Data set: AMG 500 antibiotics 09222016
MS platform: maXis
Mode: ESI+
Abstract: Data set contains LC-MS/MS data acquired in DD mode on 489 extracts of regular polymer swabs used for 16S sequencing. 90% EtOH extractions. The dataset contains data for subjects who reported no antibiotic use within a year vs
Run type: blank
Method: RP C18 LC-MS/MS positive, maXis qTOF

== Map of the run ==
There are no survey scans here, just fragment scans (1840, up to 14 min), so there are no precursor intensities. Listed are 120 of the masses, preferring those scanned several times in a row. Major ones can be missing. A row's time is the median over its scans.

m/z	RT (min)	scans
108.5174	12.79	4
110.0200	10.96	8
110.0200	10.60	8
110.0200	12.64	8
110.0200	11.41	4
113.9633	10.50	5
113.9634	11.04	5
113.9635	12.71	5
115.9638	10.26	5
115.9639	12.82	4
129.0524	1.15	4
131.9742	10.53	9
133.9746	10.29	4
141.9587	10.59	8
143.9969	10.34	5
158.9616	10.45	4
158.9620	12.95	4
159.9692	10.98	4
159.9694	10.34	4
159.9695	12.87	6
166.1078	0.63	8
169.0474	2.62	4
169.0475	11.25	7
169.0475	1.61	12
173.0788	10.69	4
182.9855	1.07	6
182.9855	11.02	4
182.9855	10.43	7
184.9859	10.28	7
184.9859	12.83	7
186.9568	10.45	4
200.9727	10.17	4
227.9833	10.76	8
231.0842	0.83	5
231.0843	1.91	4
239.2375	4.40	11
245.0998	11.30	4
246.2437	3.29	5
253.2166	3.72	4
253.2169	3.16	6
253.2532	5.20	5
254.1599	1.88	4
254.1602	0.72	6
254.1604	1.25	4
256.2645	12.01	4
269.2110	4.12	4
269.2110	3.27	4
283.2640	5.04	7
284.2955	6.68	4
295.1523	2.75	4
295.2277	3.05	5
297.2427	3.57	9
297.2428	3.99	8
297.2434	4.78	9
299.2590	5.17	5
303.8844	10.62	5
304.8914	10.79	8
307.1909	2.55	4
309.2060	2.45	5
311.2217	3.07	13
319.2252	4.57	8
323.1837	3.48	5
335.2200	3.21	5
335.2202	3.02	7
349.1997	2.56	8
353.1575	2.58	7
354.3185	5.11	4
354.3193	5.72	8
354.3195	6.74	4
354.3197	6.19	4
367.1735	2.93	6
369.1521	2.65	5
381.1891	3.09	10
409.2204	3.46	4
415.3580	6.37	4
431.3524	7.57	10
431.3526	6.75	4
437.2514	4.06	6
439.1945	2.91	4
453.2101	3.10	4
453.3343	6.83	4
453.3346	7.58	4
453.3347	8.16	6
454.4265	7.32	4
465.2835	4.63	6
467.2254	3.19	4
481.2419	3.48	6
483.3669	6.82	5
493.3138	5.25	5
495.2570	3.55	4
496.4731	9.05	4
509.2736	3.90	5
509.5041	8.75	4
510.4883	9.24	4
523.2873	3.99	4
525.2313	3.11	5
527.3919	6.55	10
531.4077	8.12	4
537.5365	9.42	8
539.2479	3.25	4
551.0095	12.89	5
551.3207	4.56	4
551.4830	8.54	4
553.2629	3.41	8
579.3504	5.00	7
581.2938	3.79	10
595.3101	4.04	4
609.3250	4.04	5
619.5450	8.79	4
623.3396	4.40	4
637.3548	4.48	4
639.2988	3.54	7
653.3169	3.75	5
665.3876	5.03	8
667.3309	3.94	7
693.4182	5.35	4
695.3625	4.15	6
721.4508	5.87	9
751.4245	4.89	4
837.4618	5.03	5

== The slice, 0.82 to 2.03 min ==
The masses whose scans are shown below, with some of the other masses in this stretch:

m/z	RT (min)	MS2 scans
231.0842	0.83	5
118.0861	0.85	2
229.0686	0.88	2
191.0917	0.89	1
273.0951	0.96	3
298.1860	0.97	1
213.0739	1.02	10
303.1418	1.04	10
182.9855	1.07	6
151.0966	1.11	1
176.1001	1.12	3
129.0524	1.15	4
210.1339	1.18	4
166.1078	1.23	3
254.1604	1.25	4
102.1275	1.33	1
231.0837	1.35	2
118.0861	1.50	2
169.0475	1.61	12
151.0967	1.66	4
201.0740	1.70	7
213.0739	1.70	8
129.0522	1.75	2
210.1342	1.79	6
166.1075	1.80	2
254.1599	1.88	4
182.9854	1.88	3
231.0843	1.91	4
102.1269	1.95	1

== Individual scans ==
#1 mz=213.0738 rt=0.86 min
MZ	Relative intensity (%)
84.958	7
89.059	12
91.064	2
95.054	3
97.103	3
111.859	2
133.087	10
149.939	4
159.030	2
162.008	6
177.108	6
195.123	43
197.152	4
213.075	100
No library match. No formula scored well. By mass alone: 133.087 C6H13O3+, 89.059 C4H9O2+. Often a marker: 133.087 (polyethylene glycol unit), 89.059 (polyethylene glycol unit); isomers are possible.

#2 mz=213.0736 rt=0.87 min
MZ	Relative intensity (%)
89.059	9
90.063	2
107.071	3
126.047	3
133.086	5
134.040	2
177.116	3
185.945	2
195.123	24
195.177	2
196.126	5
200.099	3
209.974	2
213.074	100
Tentative composition C8H14NaO5+. Another ion of the same compound would help confirm this.

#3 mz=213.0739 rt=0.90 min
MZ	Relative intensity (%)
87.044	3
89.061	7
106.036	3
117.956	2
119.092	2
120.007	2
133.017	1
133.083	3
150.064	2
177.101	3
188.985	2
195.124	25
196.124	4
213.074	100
Tentative composition C8H14NaO5+. Another ion of the same compound would help confirm this.

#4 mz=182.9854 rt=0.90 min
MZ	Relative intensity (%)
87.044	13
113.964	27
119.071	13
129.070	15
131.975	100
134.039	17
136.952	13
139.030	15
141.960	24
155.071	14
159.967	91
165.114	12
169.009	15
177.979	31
Reads as inorganic or metal-containing ion. A better scan would help confirm this.

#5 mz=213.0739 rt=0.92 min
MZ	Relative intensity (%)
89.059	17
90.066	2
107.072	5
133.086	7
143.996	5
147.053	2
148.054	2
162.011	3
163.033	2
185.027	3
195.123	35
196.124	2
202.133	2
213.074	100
Tentative composition C8H14NaO5+. Another ion of the same compound would help confirm this.

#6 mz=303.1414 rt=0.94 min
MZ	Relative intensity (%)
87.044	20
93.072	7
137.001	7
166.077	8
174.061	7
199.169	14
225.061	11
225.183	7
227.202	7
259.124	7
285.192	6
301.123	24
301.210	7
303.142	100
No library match. No formula scored well. By mass alone: 87.044 C4H7O2+.

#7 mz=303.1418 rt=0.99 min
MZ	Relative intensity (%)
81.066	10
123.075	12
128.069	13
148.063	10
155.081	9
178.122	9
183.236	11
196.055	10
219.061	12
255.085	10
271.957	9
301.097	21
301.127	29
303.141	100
Tentative composition C13H20N4NaO3+.

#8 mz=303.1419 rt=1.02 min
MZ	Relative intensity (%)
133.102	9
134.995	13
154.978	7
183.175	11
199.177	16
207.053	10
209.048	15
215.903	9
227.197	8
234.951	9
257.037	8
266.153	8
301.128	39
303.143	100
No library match. No formula scored well. By mass alone: 133.102 C10H13+.

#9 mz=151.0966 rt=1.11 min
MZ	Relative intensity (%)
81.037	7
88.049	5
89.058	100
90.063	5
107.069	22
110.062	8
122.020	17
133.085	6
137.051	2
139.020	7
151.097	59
The ion is C6H15O4+. A better scan would help confirm this.

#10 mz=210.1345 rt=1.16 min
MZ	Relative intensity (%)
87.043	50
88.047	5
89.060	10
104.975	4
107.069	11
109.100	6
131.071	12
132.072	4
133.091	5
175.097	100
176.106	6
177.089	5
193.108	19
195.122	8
C8H20NO5+; most likely C8H16O5 as [M+NH4]+. No structure assigned.
Candidates for C8H16O5 [M+NH4]+, with the chance of each:
- 2-[2-[2-(2-hydroxyethoxy)ethoxy]ethoxy]acetaldehyde, O=CCOCCOCCOCCO 0.08
- 1,4,7,10-tetraoxacyclododecan-2-ol, OC1COCCOCCOCCO1 0.06
- 2-[2-(2-hydroxyethoxy)ethoxy]ethyl acetate, CC(=O)OCCOCCOCCO 0.05
- other 0.81
Annotated peaks:
- 87.043 C4H7O2+
- 89.060 C4H9O2+
- 107.069 C4H11O3+
- 131.071 C6H11O3+
- 175.097 C8H15O4+
- 193.108 C8H17O5+

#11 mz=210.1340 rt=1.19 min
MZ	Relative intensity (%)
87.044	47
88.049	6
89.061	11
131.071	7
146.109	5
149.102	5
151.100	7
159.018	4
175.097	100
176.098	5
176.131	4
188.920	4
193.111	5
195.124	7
Tentative composition C8H20NO5+. The call may need more than this one scan.
Candidates for C8H16O5 [M+NH4]+, with the chance of each:
- 2-[2-[2-(2-hydroxyethoxy)ethoxy]ethoxy]acetaldehyde, O=CCOCCOCCOCCO 0.11
- 1,4,7,10-tetraoxacyclododecan-2-ol, OC1COCCOCCOCCO1 0.04
- 2-[2-(2-hydroxyethoxy)ethoxy]ethyl acetate, CC(=O)OCCOCCOCCO 0.03
- other 0.82
Annotated peaks:
- 87.044 C4H7O2+
- 131.071 C6H11O3+
- 175.097 C8H15O4+

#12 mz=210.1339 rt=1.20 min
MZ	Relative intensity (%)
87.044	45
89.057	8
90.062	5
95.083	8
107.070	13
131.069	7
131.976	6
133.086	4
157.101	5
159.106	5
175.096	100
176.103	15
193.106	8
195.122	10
C8H20NO5+; most likely C8H16O5 as [M+NH4]+. No structure assigned.
Candidates for C8H16O5 [M+NH4]+, with the chance of each:
- 2-[2-[2-(2-hydroxyethoxy)ethoxy]ethoxy]acetaldehyde, O=CCOCCOCCOCCO 0.08
- 1,4,7,10-tetraoxacyclododecan-2-ol, OC1COCCOCCOCCO1 0.06
- 2-[2-(2-hydroxyethoxy)ethoxy]ethyl acetate, CC(=O)OCCOCCOCCO 0.05
- other 0.81
Annotated peaks:
- 87.044 C4H7O2+
- 107.070 C4H11O3+
- 131.069 C6H11O3+
- 133.086 C6H13O3+
- 175.096 C8H15O4+
- 193.106 C8H17O5+

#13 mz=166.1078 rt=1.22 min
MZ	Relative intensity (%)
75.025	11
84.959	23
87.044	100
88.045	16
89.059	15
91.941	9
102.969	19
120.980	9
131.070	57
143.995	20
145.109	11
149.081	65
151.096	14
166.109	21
Tentative composition C6H16NO4+. A better scan would help confirm this.
Annotated peaks:
- 87.044 C4H7O2+
- 89.059 C4H9O2+
- 131.070 C6H11O3+
- 149.081 C6H13O4+
- 166.109 C6H16NO4+ precursor

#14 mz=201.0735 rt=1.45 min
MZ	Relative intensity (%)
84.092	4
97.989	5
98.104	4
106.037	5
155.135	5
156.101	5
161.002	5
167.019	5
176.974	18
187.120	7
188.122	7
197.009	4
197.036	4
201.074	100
Reads as inorganic or metal-containing ion. A better scan would help confirm this.

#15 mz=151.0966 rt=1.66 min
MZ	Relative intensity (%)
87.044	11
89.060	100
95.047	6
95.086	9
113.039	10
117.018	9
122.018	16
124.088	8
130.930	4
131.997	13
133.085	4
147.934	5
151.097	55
C6H15O4+; most likely C6H14O4 as [M+H]+. No structure assigned.
Candidates for C6H14O4 [M+H]+, with the chance of each:
- Triethylene glycol, OCCOCCOCCO 0.39
- other 0.61
Annotated peaks:
- 87.044 C4H7O2+
- 89.060 C4H9O2+
- 151.097 C6H15O4+ precursor

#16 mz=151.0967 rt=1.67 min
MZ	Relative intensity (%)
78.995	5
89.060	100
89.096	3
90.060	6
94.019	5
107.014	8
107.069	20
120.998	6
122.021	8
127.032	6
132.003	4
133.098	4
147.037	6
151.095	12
C6H15O4+; most likely C6H14O4 as [M+H]+. No structure assigned. A better scan would help confirm this.
Candidates for C6H14O4 [M+H]+, with the chance of each:
- Triethylene glycol, OCCOCCOCCO 0.35
- other 0.65
Annotated peaks:
- 89.060 C4H9O2+
- 151.095 C6H15O4+ precursor

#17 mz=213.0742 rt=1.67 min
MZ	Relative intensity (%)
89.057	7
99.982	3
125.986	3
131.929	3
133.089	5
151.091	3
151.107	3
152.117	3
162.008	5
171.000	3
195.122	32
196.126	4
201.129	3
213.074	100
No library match. No formula scored well.

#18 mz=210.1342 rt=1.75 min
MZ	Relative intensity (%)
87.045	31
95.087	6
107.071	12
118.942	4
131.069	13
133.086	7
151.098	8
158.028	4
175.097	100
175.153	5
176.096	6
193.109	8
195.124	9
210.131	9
C8H20NO5+; most likely C8H16O5 as [M+NH4]+. No structure assigned. A better scan would help confirm this.
Candidates for C8H16O5 [M+NH4]+, with the chance of each:
- 2-(2-hydroxyethoxy)ethyl 4-hydroxybutanoate, O=C(CCCO)OCCOCCO 0.16
- CC(O)CC(=O)OCCOCCO (in silico) 0.05
- other 0.79
Annotated peaks:
- 87.045 C4H7O2+
- 107.071 C4H11O3+
- 133.086 C6H13O3+
- 175.097 C8H15O4+

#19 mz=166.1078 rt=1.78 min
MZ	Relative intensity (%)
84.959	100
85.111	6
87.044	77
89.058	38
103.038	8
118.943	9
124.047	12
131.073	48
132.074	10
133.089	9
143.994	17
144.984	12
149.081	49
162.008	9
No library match. No formula scored well. Mass differences fit NH3 to 149.081.

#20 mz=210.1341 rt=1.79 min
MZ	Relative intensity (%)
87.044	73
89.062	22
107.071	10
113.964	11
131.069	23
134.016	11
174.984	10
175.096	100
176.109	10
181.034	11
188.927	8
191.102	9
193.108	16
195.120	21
C8H20NO5+; most likely C8H16O5 as [M+NH4]+. No structure assigned. A better scan would help confirm this.
Candidates for C8H16O5 [M+NH4]+, with the chance of each:
- 2-(2-hydroxyethoxy)ethyl 4-hydroxybutanoate, O=C(CCCO)OCCOCCO 0.16
- CC(O)CC(=O)OCCOCCO (in silico) 0.05
- other 0.79
Annotated peaks:
- 87.044 C4H7O2+
- 107.071 C4H11O3+
- 175.096 C8H15O4+
- 193.108 C8H17O5+

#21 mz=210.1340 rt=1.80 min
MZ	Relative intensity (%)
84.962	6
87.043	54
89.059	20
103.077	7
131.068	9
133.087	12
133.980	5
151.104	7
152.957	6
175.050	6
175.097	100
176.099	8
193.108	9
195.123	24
C8H20NO5+; most likely C8H16O5 as [M+NH4]+. No structure assigned. A better scan would help confirm this.
Candidates for C8H16O5 [M+NH4]+, with the chance of each:
- 2-(2-hydroxyethoxy)ethyl 4-hydroxybutanoate, O=C(CCCO)OCCOCCO 0.16
- CC(O)CC(=O)OCCOCCO (in silico) 0.05
- other 0.79
Annotated peaks:
- 89.059 C4H9O2+
- 175.097 C8H15O4+
- 193.108 C8H17O5+

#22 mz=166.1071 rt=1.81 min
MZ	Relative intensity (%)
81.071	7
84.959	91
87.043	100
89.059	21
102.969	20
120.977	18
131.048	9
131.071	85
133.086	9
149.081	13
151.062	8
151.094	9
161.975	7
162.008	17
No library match. No formula scored well. Mass differences fit NH3 to 149.081, H2O + NH3 to 131.071. By mass alone: 89.059 C4H9O2+. Often a marker: 89.059 (polyethylene glycol unit); isomers are possible.

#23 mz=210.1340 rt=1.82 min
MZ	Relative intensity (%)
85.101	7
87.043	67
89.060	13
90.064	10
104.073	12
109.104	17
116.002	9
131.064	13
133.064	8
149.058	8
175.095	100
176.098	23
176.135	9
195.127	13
The ion is C8H20NO5+. A better scan would help confirm this.

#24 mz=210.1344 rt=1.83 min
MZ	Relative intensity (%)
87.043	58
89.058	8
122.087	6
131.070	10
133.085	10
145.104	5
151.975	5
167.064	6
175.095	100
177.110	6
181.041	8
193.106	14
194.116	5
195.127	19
C8H20NO5+; most likely C8H16O5 as [M+NH4]+. No structure assigned. A better scan would help confirm this.
Candidates for C8H16O5 [M+NH4]+, with the chance of each:
- 2-(2-hydroxyethoxy)ethyl 4-hydroxybutanoate, O=C(CCCO)OCCOCCO 0.13
- CC(O)CC(=O)OCCOCCO (in silico) 0.04
- other 0.83
Annotated peaks:
- 131.070 C6H11O3+
- 133.085 C6H13O3+
- 175.095 C8H15O4+
- 193.106 C8H17O5+

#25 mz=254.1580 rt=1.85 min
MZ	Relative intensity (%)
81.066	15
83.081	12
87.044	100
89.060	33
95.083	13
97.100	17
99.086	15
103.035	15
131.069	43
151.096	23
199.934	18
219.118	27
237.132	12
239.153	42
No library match. No formula scored well. Mass differences fit NH3 to 237.132. By mass alone: 89.060 C4H9O2+. Often a marker: 89.060 (polyethylene glycol unit); isomers are possible.

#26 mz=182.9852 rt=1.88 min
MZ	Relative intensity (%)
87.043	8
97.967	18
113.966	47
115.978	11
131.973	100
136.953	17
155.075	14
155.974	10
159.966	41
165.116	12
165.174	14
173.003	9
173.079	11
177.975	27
Reads as inorganic or metal-containing ion. A better scan would help confirm this.

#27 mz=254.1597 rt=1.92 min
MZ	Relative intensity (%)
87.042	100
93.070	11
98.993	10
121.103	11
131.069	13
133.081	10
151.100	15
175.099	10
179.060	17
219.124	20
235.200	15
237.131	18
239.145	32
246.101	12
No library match. No formula scored well. By mass alone: 93.070 C7H9+.

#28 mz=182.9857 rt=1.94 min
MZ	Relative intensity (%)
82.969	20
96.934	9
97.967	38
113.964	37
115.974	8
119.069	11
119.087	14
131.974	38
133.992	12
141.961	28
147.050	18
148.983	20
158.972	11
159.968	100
Reads as inorganic or metal-containing ion.

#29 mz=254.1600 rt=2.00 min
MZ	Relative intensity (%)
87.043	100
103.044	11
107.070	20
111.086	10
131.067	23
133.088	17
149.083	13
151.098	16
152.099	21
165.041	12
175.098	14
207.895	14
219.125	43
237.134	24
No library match. No formula scored well. Mass differences fit NH3 to 237.134. By mass alone: 107.070 C4H11O3+.

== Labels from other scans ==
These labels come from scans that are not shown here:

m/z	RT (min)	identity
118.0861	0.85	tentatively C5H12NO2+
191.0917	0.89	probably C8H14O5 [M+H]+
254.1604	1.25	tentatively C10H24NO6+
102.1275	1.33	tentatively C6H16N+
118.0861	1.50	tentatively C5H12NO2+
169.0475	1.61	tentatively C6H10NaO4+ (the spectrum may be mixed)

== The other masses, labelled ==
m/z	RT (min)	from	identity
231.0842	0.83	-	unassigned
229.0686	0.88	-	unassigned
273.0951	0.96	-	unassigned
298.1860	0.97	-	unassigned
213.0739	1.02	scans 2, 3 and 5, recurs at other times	tentatively C8H14NaO5+ (perhaps background, or a peak's tail)
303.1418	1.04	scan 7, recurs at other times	tentatively C13H20N4NaO3+ (perhaps background, or a peak's tail)
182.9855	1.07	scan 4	probably an inorganic or metal-containing ion
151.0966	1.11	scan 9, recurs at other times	probably C6H15O4+ (perhaps background, or a peak's tail)
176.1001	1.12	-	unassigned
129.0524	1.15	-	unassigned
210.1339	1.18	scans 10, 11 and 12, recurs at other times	probably C8H16O5 [M+NH4]+ (perhaps background, or a peak's tail)
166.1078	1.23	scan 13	tentatively C6H16NO4+
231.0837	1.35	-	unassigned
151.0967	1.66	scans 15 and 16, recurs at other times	probably C6H14O4 [M+H]+ (perhaps background, or a peak's tail)
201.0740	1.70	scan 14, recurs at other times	probably an inorganic or metal-containing ion (perhaps background, or a peak's tail)
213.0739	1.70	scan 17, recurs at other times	unassigned (perhaps background, or a peak's tail)
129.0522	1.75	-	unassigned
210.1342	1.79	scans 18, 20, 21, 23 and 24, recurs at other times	probably C8H16O5 [M+NH4]+ (perhaps background, or a peak's tail)
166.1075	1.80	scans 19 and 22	unassigned
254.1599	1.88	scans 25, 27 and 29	unassigned
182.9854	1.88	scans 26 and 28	probably an inorganic or metal-containing ion
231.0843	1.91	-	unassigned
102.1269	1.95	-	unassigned